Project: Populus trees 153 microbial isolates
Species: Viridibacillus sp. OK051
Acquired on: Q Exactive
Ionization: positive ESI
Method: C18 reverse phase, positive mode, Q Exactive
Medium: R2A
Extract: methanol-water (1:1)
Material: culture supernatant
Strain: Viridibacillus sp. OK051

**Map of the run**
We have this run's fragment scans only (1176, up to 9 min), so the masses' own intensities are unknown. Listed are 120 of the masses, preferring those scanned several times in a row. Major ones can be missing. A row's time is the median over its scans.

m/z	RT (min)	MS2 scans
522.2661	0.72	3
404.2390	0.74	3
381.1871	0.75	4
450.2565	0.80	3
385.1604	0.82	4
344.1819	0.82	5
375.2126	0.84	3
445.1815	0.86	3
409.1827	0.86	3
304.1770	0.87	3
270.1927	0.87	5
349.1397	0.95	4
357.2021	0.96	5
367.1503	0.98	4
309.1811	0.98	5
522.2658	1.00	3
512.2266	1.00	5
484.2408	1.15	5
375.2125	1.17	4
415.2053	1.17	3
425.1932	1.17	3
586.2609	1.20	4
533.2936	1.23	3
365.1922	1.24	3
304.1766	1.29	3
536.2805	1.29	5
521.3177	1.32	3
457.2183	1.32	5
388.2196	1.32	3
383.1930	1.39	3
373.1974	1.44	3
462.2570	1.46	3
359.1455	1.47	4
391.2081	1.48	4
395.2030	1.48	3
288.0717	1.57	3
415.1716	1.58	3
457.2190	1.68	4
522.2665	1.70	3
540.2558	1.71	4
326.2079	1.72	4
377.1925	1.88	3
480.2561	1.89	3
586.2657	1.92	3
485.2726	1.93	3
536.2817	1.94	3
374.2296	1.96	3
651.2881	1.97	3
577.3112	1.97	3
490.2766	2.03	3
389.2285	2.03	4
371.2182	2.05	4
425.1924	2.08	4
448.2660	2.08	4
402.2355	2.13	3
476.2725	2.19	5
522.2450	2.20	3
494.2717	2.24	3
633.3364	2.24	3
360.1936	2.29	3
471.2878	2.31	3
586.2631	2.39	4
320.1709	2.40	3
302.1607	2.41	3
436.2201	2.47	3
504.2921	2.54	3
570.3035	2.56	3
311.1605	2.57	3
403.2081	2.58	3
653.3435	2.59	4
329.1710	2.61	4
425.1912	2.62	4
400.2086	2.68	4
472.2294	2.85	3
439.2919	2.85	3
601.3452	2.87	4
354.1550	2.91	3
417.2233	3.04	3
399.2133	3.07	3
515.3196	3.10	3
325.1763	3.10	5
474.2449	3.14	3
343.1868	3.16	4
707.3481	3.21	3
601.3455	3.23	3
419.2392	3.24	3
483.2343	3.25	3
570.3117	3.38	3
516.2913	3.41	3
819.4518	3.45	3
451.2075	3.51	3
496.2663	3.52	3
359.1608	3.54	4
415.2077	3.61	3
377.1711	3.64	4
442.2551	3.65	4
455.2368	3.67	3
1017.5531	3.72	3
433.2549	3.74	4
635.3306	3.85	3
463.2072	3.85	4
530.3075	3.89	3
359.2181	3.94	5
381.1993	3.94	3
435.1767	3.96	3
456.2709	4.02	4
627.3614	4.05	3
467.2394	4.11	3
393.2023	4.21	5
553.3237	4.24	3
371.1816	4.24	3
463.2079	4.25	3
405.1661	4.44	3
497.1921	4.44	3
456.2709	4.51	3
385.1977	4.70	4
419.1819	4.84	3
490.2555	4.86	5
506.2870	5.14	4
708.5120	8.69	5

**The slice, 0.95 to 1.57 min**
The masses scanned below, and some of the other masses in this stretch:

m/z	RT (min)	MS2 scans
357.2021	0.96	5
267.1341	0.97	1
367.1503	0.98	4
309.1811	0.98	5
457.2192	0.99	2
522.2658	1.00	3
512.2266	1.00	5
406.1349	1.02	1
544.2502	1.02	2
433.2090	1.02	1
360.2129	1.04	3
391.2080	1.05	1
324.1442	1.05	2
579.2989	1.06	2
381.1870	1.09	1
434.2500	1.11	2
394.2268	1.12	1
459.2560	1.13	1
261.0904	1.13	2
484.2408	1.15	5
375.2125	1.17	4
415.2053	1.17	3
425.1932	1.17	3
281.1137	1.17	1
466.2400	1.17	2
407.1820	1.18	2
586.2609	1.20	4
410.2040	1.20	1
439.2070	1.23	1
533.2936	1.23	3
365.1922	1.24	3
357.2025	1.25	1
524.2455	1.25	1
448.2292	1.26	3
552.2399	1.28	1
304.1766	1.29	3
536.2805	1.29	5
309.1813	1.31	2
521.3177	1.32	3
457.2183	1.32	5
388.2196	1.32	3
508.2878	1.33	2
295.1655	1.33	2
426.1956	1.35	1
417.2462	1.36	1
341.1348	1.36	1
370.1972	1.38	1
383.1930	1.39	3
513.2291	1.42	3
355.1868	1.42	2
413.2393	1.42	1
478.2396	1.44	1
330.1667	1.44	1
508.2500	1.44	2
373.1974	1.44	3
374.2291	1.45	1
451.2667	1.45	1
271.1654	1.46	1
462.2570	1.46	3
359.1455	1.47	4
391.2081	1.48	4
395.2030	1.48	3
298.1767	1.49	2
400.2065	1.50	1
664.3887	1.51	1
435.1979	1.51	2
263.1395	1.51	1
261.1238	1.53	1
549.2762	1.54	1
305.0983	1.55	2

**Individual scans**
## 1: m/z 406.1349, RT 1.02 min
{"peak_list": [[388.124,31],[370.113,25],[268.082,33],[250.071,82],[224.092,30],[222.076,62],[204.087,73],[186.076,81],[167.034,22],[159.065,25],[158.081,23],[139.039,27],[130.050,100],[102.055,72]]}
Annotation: The ion is C16H24NO11+. (p = 0.97). Likely class: Carboxylic acids and derivatives.
Peaks:
102.055 = C4H8NO2+
130.050 = C5H8NO3+
139.039 = C7H7O3+
158.081 = C7H12NO3+
159.065 = C7H11O4+
167.034 = C8H7O4+
186.076 = C8H12NO4+
204.087 = C8H14NO5+
222.076 = C11H12NO4+
224.092 = C11H14NO4+
268.082 = C12H14NO6+
370.113 = C16H20NO9+ (loss of 2 H2O)
388.124 = C16H22NO10+ (loss of H2O)

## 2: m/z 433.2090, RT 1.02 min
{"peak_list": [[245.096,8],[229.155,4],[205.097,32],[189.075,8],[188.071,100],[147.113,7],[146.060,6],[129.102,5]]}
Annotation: Likely formula C21H28N4O6 ([M+H]+, ion C21H29N4O6+). (p = 0.94).
Peaks:
129.102 = C6H13N2O+
146.060 = C9H8NO+
147.113 = C6H15N2O2+
188.071 = C11H10NO2+
205.097 = C11H13N2O2+
229.155 = C11H21N2O3+
245.096 = C18H13O+

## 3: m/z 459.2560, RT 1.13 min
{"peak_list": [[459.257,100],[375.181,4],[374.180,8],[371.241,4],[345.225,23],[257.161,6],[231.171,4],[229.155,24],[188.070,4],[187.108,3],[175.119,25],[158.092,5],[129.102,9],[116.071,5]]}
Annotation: Ion formula probably C19H35N6O7+. (p = 0.57).
Peaks:
116.071 = C5H10NO2+
129.102 = C6H13N2O+
158.092 = C6H12N3O2+
175.119 = C6H15N4O2+
187.108 = C8H15N2O3+
188.070 = C11H10NO2+
229.155 = C11H21N2O3+
231.171 = C11H23N2O3+
257.161 = C11H21N4O3+
345.225 = C14H29N6O4+
371.241 = C16H31N6O4+ (loss of C3H4O3)
374.180 = C15H26N4O7+•
459.257 = C19H35N6O7+ precursor

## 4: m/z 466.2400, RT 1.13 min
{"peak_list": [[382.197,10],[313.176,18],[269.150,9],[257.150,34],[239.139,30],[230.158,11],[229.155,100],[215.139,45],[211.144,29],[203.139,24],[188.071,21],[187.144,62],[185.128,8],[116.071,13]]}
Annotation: Ion formula probably C19H36N3O10+. (p = 0.64).
Peaks:
116.071 = C5H10NO2+
185.128 = C9H17N2O2+
187.144 = C9H19N2O2+
188.071 = C11H10NO2+
203.139 = C9H19N2O3+
211.144 = C11H19N2O2+
215.139 = C10H19N2O3+
229.155 = C11H21N2O3+
239.139 = C12H19N2O3+
257.150 = C12H21N2O4+
269.150 = C13H21N2O4+
313.176 = C15H25N2O5+
382.197 = C18H28N3O6+

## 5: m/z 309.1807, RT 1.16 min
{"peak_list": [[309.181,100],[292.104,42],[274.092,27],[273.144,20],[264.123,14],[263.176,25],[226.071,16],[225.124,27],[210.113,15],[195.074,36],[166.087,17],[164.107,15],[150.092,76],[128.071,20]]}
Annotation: Likely formula C16H24N2O4 ([M+H]+, ion C16H25N2O4+). (p = 0.75).
Peaks:
128.071 = C6H10NO2+
150.092 = C9H12NO+
164.107 = C10H14NO+
166.087 = C9H12NO2+
210.113 = C11H16NO3+ (loss of C5H9NO)
225.124 = C11H17N2O3+ (loss of C5H8O)
263.176 = C15H23N2O2+ (loss of CH2O2)
264.123 = C14H18NO4+ (loss of C2H7N)
309.181 = C16H25N2O4+ precursor

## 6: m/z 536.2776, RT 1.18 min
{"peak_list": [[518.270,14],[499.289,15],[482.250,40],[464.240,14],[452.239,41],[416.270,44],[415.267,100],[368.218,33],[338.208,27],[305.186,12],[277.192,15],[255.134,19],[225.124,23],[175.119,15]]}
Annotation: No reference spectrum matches. No confident formula.

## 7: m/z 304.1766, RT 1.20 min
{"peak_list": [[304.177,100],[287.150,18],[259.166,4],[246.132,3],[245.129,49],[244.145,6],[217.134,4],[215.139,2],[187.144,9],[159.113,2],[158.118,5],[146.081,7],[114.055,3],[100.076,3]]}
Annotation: Tentatively N=C(N)NCCCC1NC(=O)C(Cc2ccccc2)NC1=O or a related isomer (C15H21N5O2, [M+H]+). (p = 0.64). Likely class: Carboxylic acids and derivatives.
Peaks:
100.076 = C5H10NO+
114.055 = C5H8NO2+
158.118 = C8H16NO2+
159.113 = C7H15N2O2+
187.144 = C9H19N2O2+
217.134 = C13H17N2O+ (loss of C2H5N3O)
244.145 = C14H18N3O+ (loss of CH4N2O)
245.129 = C14H17N2O2+ (loss of CH5N3)
287.150 = C15H19N4O2+ (loss of NH3)
304.177 = C15H22N5O2+ precursor

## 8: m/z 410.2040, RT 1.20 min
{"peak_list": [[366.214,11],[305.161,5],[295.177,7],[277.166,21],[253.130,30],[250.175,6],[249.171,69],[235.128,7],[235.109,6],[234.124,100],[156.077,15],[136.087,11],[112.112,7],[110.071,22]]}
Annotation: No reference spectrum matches. Candidate ion formulas, none certain: C18H28N5O6+ 0.26. Neutral losses: CO2 to 366.214. Low-mass fragments fit 156.077 C6H10N3O2+, 136.087 C7H10N3+, 112.112 C7H14N+, 110.071 C5H8N3+. Possible markers: 110.071 (histidine immonium).

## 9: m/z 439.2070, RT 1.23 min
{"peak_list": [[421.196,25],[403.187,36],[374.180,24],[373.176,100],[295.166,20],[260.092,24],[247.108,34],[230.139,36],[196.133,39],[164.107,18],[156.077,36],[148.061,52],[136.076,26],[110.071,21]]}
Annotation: Ion formula probably C21H31N2O8+. This ion alone may not settle the call. (p = 0.83).
Peaks:
136.076 = C8H10NO+
148.061 = C5H10NO4+
164.107 = C10H14NO+
196.133 = C11H18NO2+
230.139 = C11H20NO4+
247.108 = C13H15N2O3+
260.092 = C14H14NO4+
295.166 = C15H23N2O4+
373.176 = C20H25N2O5+
403.187 = C21H27N2O6+ (loss of 2 H2O)
421.196 = C21H29N2O7+ (loss of H2O)

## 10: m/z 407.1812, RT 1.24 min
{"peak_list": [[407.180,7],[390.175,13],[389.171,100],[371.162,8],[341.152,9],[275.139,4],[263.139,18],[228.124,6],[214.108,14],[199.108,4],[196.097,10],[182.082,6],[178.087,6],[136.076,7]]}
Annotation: Likely formula C20H26N2O7 ([M+H]+, ion C20H27N2O7+). (p = 0.71).
Peaks:
136.076 = C8H10NO+
178.087 = C10H12NO2+
182.082 = C9H12NO3+
196.097 = C10H14NO3+
199.108 = C9H15N2O3+
214.108 = C10H16NO4+
228.124 = C11H18NO4+
263.139 = C14H19N2O3+
275.139 = C15H19N2O3+
371.162 = C20H23N2O5+ (loss of 2 H2O)
389.171 = C20H25N2O6+ (loss of H2O)
407.180 = C20H27N2O7+ precursor

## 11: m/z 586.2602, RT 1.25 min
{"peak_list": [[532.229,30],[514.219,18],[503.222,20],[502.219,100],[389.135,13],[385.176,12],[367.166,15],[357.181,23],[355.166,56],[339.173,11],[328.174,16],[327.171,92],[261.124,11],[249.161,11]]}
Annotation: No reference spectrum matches. No confident formula. Neutral losses: 3 H2O to 532.229.

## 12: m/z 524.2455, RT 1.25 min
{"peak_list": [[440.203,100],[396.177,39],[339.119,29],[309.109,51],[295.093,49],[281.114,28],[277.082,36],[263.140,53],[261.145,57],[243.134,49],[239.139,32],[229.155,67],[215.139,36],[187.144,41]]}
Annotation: Likely formula C21H37N3O12 ([M+H]+, ion C21H38N3O12+). This scan alone may not settle the call. (p = 0.75).
Peaks:
187.144 = C9H19N2O2+
215.139 = C10H19N2O3+
229.155 = C11H21N2O3+
239.139 = C12H19N2O3+
243.134 = C11H19N2O4+
261.145 = C11H21N2O5+
263.140 = C14H19N2O3+
277.082 = C13H13N2O5+
281.114 = C13H17N2O5+
396.177 = C18H26N3O7+
440.203 = C20H30N3O8+

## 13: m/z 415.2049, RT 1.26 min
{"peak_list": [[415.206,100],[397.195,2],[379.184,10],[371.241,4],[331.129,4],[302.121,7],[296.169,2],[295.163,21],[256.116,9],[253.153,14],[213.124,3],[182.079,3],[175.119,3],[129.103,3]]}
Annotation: Likely formula C17H32N2O8 ([M+Na]+, ion C17H32N2NaO8+). This scan alone may not settle the call. (p = 0.74).
Peaks:
129.103 = C6H13N2O+
182.079 = C7H13NNaO3+
213.124 = C10H17N2O3+
253.153 = C11H22N2NaO3+
256.116 = C10H19NNaO5+
295.163 = C13H24N2NaO4+
302.121 = C11H21NNaO7+
397.195 = C17H30N2NaO7+ (loss of H2O)
415.206 = C17H32N2NaO8+ precursor

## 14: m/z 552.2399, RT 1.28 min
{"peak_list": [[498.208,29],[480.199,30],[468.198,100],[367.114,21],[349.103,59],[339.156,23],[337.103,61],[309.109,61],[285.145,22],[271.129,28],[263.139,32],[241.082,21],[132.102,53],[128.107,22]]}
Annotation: Likely formula C22H37N3O13 ([M+H]+, ion C22H38N3O13+). This scan alone may not settle the call. (p = 0.80).
Peaks:
128.107 = C7H14NO+
132.102 = C6H14NO2+
241.082 = C10H13N2O5+
263.139 = C14H19N2O3+
271.129 = C12H19N2O5+
285.145 = C13H21N2O5+
339.156 = C16H23N2O6+
468.198 = C21H30N3O9+
480.199 = C22H30N3O9+
498.208 = C22H32N3O10+ (loss of 3 H2O)

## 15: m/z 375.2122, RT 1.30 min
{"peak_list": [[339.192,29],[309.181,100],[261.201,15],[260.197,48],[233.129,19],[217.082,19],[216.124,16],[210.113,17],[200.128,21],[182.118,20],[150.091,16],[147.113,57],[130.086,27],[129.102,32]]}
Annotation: Ion formula probably C17H31N2O7+. (p = 0.88).
Peaks:
129.102 = C6H13N2O+
130.086 = C6H12NO2+
147.113 = C6H15N2O2+
150.091 = C9H12NO+
182.118 = C10H16NO2+
200.128 = C10H18NO3+
210.113 = C11H16NO3+
216.124 = C10H18NO4+
217.082 = C8H13N2O5+
309.181 = C16H25N2O4+
339.192 = C17H27N2O5+ (loss of 2 H2O)

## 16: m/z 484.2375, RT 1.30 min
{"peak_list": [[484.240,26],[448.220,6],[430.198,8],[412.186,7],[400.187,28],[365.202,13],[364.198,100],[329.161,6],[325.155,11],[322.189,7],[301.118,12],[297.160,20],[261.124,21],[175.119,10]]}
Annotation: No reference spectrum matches. No confident formula.

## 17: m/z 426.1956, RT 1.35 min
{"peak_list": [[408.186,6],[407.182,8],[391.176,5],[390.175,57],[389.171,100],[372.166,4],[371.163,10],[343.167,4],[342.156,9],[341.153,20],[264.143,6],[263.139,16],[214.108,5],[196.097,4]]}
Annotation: Likely formula C20H28N2O8 ([M+H]+, ion C20H29N2O8+). (p = 0.86) Likely class: Carboxylic acids and derivatives. The selected precursor is its M+1 isotope peak.

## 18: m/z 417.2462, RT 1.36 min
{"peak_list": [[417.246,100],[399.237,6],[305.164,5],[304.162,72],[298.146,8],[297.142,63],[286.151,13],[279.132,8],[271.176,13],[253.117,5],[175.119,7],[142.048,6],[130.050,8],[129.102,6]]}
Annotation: Ion formula probably C17H33N6O6+. This scan alone may not settle the call. (p = 0.75).
Peaks:
129.102 = C6H13N2O+
130.050 = C5H8NO3+
175.119 = C6H15N4O2+
271.176 = C12H23N4O3+
286.151 = C11H20N5O4+
297.142 = C12H19N5O4+•
304.162 = C11H22N5O5+
399.237 = C17H31N6O5+ (loss of H2O)
417.246 = C17H33N6O6+ precursor

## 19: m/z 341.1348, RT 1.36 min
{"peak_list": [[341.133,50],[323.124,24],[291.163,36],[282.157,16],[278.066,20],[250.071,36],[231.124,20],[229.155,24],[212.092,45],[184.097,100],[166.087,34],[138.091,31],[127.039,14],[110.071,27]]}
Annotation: Likely formula C15H20N2O7 ([M+H]+, ion C15H21N2O7+). (p = 0.79).
Peaks:
127.039 = C6H7O3+
138.091 = C8H12NO+
166.087 = C9H12NO2+
184.097 = C9H14NO3+
212.092 = C10H14NO4+
250.071 = C12H12NO5+ (loss of C3H9NO2)
278.066 = C13H12NO6+
323.124 = C15H19N2O6+ (loss of H2O)
341.133 = C15H21N2O7+ precursor
Possible structures for C15H20N2O7 [M+H]+ (probability):
CCOC(=O)NC(=O)COC(=O)CN1C(=O)C2CCCCC2C1=O (0.38)
not listed (0.62)

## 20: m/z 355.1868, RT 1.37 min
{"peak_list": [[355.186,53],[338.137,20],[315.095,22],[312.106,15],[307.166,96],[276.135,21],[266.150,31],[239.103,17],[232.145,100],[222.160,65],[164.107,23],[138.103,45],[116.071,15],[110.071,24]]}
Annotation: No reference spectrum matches. No confident formula. Low-mass fragments fit 164.107 C10H14NO+, 138.103 C7H12N3+, 116.071 C5H10NO2+, 110.071 C5H8N3+. Possible markers: 110.071 (histidine immonium).

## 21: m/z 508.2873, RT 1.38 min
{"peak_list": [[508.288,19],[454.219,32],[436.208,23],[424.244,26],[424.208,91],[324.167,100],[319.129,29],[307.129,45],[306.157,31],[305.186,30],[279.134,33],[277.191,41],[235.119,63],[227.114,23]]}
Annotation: Likely formula C23H37N7O6 ([M+H]+, ion C23H38N7O6+). (p = 0.70).
Peaks:
227.114 = C9H15N4O3+
235.119 = C11H15N4O2+
277.191 = C16H25N2O2+
279.134 = C14H19N2O4+
305.186 = C17H25N2O3+
306.157 = C14H20N5O3+
307.129 = C15H19N2O5+
319.129 = C16H19N2O5+
324.167 = C14H22N5O4+
424.208 = C21H26N7O3+
424.244 = C21H34N3O6+ (loss of C2H4N4)
436.208 = C19H28N6O6+•
508.288 = C23H38N7O6+ precursor
Possible structures for C23H37N7O6 [M+H]+ (probability):
CC(C)CC(NC(=O)C(C)N)C(=O)N1CCCC1C(=O)NC(Cc1c[nH]cn1)C(=O)NC(C)C(=O)O (0.27)
not listed (0.73)

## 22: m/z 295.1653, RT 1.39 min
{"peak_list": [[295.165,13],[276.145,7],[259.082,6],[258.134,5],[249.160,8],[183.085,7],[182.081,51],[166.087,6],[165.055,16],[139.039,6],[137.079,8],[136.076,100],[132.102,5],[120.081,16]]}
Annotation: Likely formula C15H22N2O4 ([M+H]+, ion C15H23N2O4+). (p = 0.94). Likely class: Carboxylic acids and derivatives.
Peaks:
132.102 = C6H14NO2+
136.076 = C8H10NO+
139.039 = C7H7O3+
165.055 = C9H9O3+
166.087 = C9H12NO2+
182.081 = C9H12NO3+
249.160 = C14H21N2O2+ (loss of CH2O2)
295.165 = C15H23N2O4+ precursor
Possible structures for C15H22N2O4 [M+H]+ (probability):
H-Leu-Tyr-OH, CC(C)CC(N)C(=O)NC(Cc1ccc(O)cc1)C(=O)O (0.08)
Ile-Tyr, CCC(C)C(N)C(=O)NC(Cc1ccc(O)cc1)C(=O)O (0.07)
2-(6-aminohexanoylamino)-3-(4-hydroxyphenyl)propanoic acid, NCCCCCC(=O)NC(Cc1ccc(O)cc1)C(=O)O (0.05)
not listed (0.80)

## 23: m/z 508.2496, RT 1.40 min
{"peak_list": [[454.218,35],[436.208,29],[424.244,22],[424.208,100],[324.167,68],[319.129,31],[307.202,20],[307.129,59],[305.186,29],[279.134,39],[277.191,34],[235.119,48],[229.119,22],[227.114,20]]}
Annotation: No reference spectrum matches. No confident formula. Neutral losses: 3 H2O to 454.218.

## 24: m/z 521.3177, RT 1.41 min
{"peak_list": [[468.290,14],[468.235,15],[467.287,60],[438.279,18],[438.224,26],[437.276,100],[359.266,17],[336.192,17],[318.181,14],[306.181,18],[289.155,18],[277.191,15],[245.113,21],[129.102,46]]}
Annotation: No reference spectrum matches. No confident formula. Neutral losses: 3 H2O to 467.287, C6H10O5 to 359.266. Low-mass fragments fit 129.102 C6H13N2O+.

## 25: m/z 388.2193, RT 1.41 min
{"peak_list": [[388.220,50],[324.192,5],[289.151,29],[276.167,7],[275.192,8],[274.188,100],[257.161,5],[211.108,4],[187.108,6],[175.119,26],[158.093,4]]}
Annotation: Ion formula probably C16H30N5O6+. (p = 0.64).
Peaks:
158.093 = C6H12N3O2+
175.119 = C6H15N4O2+
187.108 = C8H15N2O3+
211.108 = C10H15N2O3+
257.161 = C11H21N4O3+
274.188 = C11H24N5O3+
276.167 = C10H22N5O4+
289.151 = C11H21N4O5+ (loss of C5H9NO)
388.220 = C16H30N5O6+ precursor

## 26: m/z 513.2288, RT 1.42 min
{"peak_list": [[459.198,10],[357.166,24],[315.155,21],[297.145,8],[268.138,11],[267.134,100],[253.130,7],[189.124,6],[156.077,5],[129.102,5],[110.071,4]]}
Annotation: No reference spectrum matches. No confident formula. Low-mass fragments fit 156.077 C6H10N3O2+, 129.102 C6H13N2O+.

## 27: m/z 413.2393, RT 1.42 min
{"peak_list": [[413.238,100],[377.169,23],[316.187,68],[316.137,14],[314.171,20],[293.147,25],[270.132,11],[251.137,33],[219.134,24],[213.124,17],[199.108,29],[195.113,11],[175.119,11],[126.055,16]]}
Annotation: Likely formula C19H32N4O6 ([M+H]+, ion C19H33N4O6+). (p = 0.94). Likely class: Polypeptides.
Peaks:
126.055 = C6H8NO2+
175.119 = C6H15N4O2+
195.113 = C10H15N2O2+
199.108 = C9H15N2O3+
213.124 = C10H17N2O3+
219.134 = C9H19N2O4+
270.132 = C11H18N4O4+•
314.171 = C14H24N3O5+ (loss of C5H9NO)
316.137 = C12H20N4O6+•
316.187 = C14H26N3O5+ (loss of C5H7NO)
413.238 = C19H33N4O6+ precursor
Possible structures for C19H32N4O6 [M+H]+ (probability):
CC(C)C(NC(=O)C(NC(=O)C1CCCN1C(=O)C1CCCN1)C(C)O)C(=O)O (in silico) (0.20)
not listed (0.80)

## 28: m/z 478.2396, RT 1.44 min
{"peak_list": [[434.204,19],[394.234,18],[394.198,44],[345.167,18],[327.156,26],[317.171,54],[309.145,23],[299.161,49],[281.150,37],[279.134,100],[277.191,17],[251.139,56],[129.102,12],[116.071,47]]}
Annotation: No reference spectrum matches. No confident formula. Low-mass fragments fit 129.102 C6H13N2O+, 116.071 C5H10NO2+.

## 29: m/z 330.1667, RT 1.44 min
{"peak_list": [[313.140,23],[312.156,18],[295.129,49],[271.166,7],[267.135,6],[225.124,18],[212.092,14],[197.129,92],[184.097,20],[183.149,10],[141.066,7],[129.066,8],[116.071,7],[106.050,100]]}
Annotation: Likely formula C14H23N3O6 ([M+H]+, ion C14H24N3O6+). (p = 0.84).
Peaks:
106.050 = C3H8NO3+
116.071 = C5H10NO2+
129.066 = C5H9N2O2+
141.066 = C6H9N2O2+
183.149 = C10H19N2O+
184.097 = C9H14NO3+
197.129 = C10H17N2O2+
212.092 = C10H14NO4+
225.124 = C11H17N2O3+
267.135 = C13H19N2O4+ (loss of CH5NO2)
271.166 = C13H23N2O4+ (loss of CHNO2)
295.129 = C14H19N2O5+ (loss of H2O + NH3)
312.156 = C14H22N3O5+ (loss of H2O)
313.140 = C14H21N2O6+ (loss of NH3)

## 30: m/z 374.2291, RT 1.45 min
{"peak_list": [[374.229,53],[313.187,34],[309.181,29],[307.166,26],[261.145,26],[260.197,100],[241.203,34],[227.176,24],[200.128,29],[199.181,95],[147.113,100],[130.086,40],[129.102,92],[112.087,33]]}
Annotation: Likely formula C17H31N3O6 ([M+H]+, ion C17H32N3O6+). (p = 0.97).
Peaks:
112.087 = C5H10N3+
129.102 = C6H13N2O+
130.086 = C6H12NO2+
147.113 = C6H15N2O2+
199.181 = C11H23N2O+
200.128 = C10H18NO3+
227.176 = C12H23N2O2+
260.197 = C12H26N3O3+
261.145 = C11H21N2O5+
307.166 = C16H23N2O4+
309.181 = C16H25N2O4+
374.229 = C17H32N3O6+ precursor

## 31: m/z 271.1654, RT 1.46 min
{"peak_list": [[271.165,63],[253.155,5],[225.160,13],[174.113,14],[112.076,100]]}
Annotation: Likely formula C13H22N2O4 ([M+H]+, ion C13H23N2O4+). (p = 0.98). Likely class: Carboxylic acids and derivatives.
Peaks:
112.076 = C6H10NO+
174.113 = C8H16NO3+ (loss of C5H7NO)
225.160 = C12H21N2O2+ (loss of CH2O2)
253.155 = C13H21N2O3+ (loss of H2O)
271.165 = C13H23N2O4+ precursor

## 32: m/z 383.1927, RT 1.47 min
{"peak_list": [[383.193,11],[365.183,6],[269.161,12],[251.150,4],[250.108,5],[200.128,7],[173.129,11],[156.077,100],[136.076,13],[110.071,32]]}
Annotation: Likely formula C17H26N4O6 ([M+H]+, ion C17H27N4O6+). (p = 0.96).
Peaks:
110.071 = C5H8N3+
136.076 = C8H10NO+
156.077 = C6H10N3O2+
173.129 = C8H17N2O2+
200.128 = C10H18NO3+
250.108 = C13H16NO4+
251.150 = C12H19N4O2+
269.161 = C12H21N4O3+
365.183 = C17H25N4O5+ (loss of H2O)
383.193 = C17H27N4O6+ precursor
Possible structures for C17H26N4O6 [M+H]+ (probability):
CC(C)CC(NC(=O)CCCC(=O)O)C(=O)NC(Cc1cnc[nH]1)C(=O)O (in silico) (0.14)
not listed (0.86)

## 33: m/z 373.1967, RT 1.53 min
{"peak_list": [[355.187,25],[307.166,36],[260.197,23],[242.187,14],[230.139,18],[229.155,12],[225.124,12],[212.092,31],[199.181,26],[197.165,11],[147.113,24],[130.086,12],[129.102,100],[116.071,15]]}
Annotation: The ion is C17H29N2O7+. (p = 0.99). Likely class: Carboxylic acids and derivatives.
Peaks:
116.071 = C5H10NO2+
129.102 = C6H13N2O+
130.086 = C6H12NO2+
147.113 = C6H15N2O2+
197.165 = C11H21N2O+
199.181 = C11H23N2O+
212.092 = C10H14NO4+
225.124 = C11H17N2O3+
229.155 = C11H21N2O3+
230.139 = C11H20NO4+
307.166 = C16H23N2O4+
355.187 = C17H27N2O6+ (loss of H2O)

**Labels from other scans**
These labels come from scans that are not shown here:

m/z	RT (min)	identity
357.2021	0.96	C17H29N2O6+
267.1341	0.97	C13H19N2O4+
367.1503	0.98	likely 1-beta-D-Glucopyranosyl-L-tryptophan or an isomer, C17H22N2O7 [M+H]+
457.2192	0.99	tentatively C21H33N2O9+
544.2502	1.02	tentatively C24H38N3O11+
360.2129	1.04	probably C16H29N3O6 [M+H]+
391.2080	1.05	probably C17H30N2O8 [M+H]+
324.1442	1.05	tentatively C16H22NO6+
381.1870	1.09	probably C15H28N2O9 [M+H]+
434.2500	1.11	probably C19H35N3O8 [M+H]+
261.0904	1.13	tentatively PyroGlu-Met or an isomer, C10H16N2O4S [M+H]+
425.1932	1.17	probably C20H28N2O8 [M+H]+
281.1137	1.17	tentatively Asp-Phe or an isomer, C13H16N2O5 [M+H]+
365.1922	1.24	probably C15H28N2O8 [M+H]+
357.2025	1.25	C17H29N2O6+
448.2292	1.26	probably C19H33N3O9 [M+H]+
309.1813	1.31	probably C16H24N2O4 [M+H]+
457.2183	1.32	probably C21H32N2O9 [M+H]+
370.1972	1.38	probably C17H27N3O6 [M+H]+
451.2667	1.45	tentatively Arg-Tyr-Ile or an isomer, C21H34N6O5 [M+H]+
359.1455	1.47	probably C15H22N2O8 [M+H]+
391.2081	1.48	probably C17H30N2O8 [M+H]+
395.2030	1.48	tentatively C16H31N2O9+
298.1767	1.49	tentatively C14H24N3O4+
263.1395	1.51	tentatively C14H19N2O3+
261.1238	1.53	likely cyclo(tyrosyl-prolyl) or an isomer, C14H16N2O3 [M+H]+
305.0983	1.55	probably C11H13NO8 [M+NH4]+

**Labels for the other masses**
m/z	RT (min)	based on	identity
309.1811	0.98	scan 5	probably C16H24N2O4 [M+H]+
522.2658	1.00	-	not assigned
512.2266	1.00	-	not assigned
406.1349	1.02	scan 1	C16H24NO11+
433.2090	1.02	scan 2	probably C21H28N4O6 [M+H]+
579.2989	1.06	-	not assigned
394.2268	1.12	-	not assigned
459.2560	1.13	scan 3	tentatively C19H35N6O7+
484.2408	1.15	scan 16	not assigned
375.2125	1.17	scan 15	tentatively C17H31N2O7+
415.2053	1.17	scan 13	probably C17H32N2O8 [M+Na]+
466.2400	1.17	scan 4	tentatively C19H36N3O10+
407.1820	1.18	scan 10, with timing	probably [M+H-H2O]+ of the molecule that gives 425.1932 (C20H28N2O8)
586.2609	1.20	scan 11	not assigned
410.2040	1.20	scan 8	not assigned
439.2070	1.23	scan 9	tentatively C21H31N2O8+
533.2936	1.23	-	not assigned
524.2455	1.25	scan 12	probably C21H37N3O12 [M+H]+
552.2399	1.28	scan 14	probably C22H37N3O13 [M+H]+
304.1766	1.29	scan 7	tentatively N=C(N)NCCCC1NC(=O)C(Cc2ccccc2)NC1=O or an isomer, C15H21N5O2 [M+H]+
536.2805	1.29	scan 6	not assigned
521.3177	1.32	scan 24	not assigned
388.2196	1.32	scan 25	tentatively C16H30N5O6+
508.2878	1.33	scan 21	probably C23H37N7O6 [M+H]+
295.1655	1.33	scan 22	probably C15H22N2O4 [M+H]+
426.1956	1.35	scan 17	perhaps an isotope peak of C20H29N2O8+
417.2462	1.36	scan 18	tentatively C17H33N6O6+
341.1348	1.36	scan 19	probably C15H20N2O7 [M+H]+
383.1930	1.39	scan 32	probably C17H26N4O6 [M+H]+
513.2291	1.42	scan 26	not assigned
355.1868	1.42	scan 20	not assigned
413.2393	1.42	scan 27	probably C19H32N4O6 [M+H]+
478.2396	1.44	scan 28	not assigned
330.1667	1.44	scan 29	probably C14H23N3O6 [M+H]+
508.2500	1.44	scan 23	not assigned
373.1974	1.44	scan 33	C17H29N2O7+
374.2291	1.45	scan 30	probably C17H31N3O6 [M+H]+
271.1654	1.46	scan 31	probably C13H22N2O4 [M+H]+
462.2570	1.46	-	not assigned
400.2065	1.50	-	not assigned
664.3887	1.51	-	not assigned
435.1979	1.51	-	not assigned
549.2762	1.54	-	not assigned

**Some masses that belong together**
- At 1.17 min, 2 masses probably come from one molecule, C20H28N2O8: 425.1932 [M+H]+ and 407.1820 [M+H-H2O]+.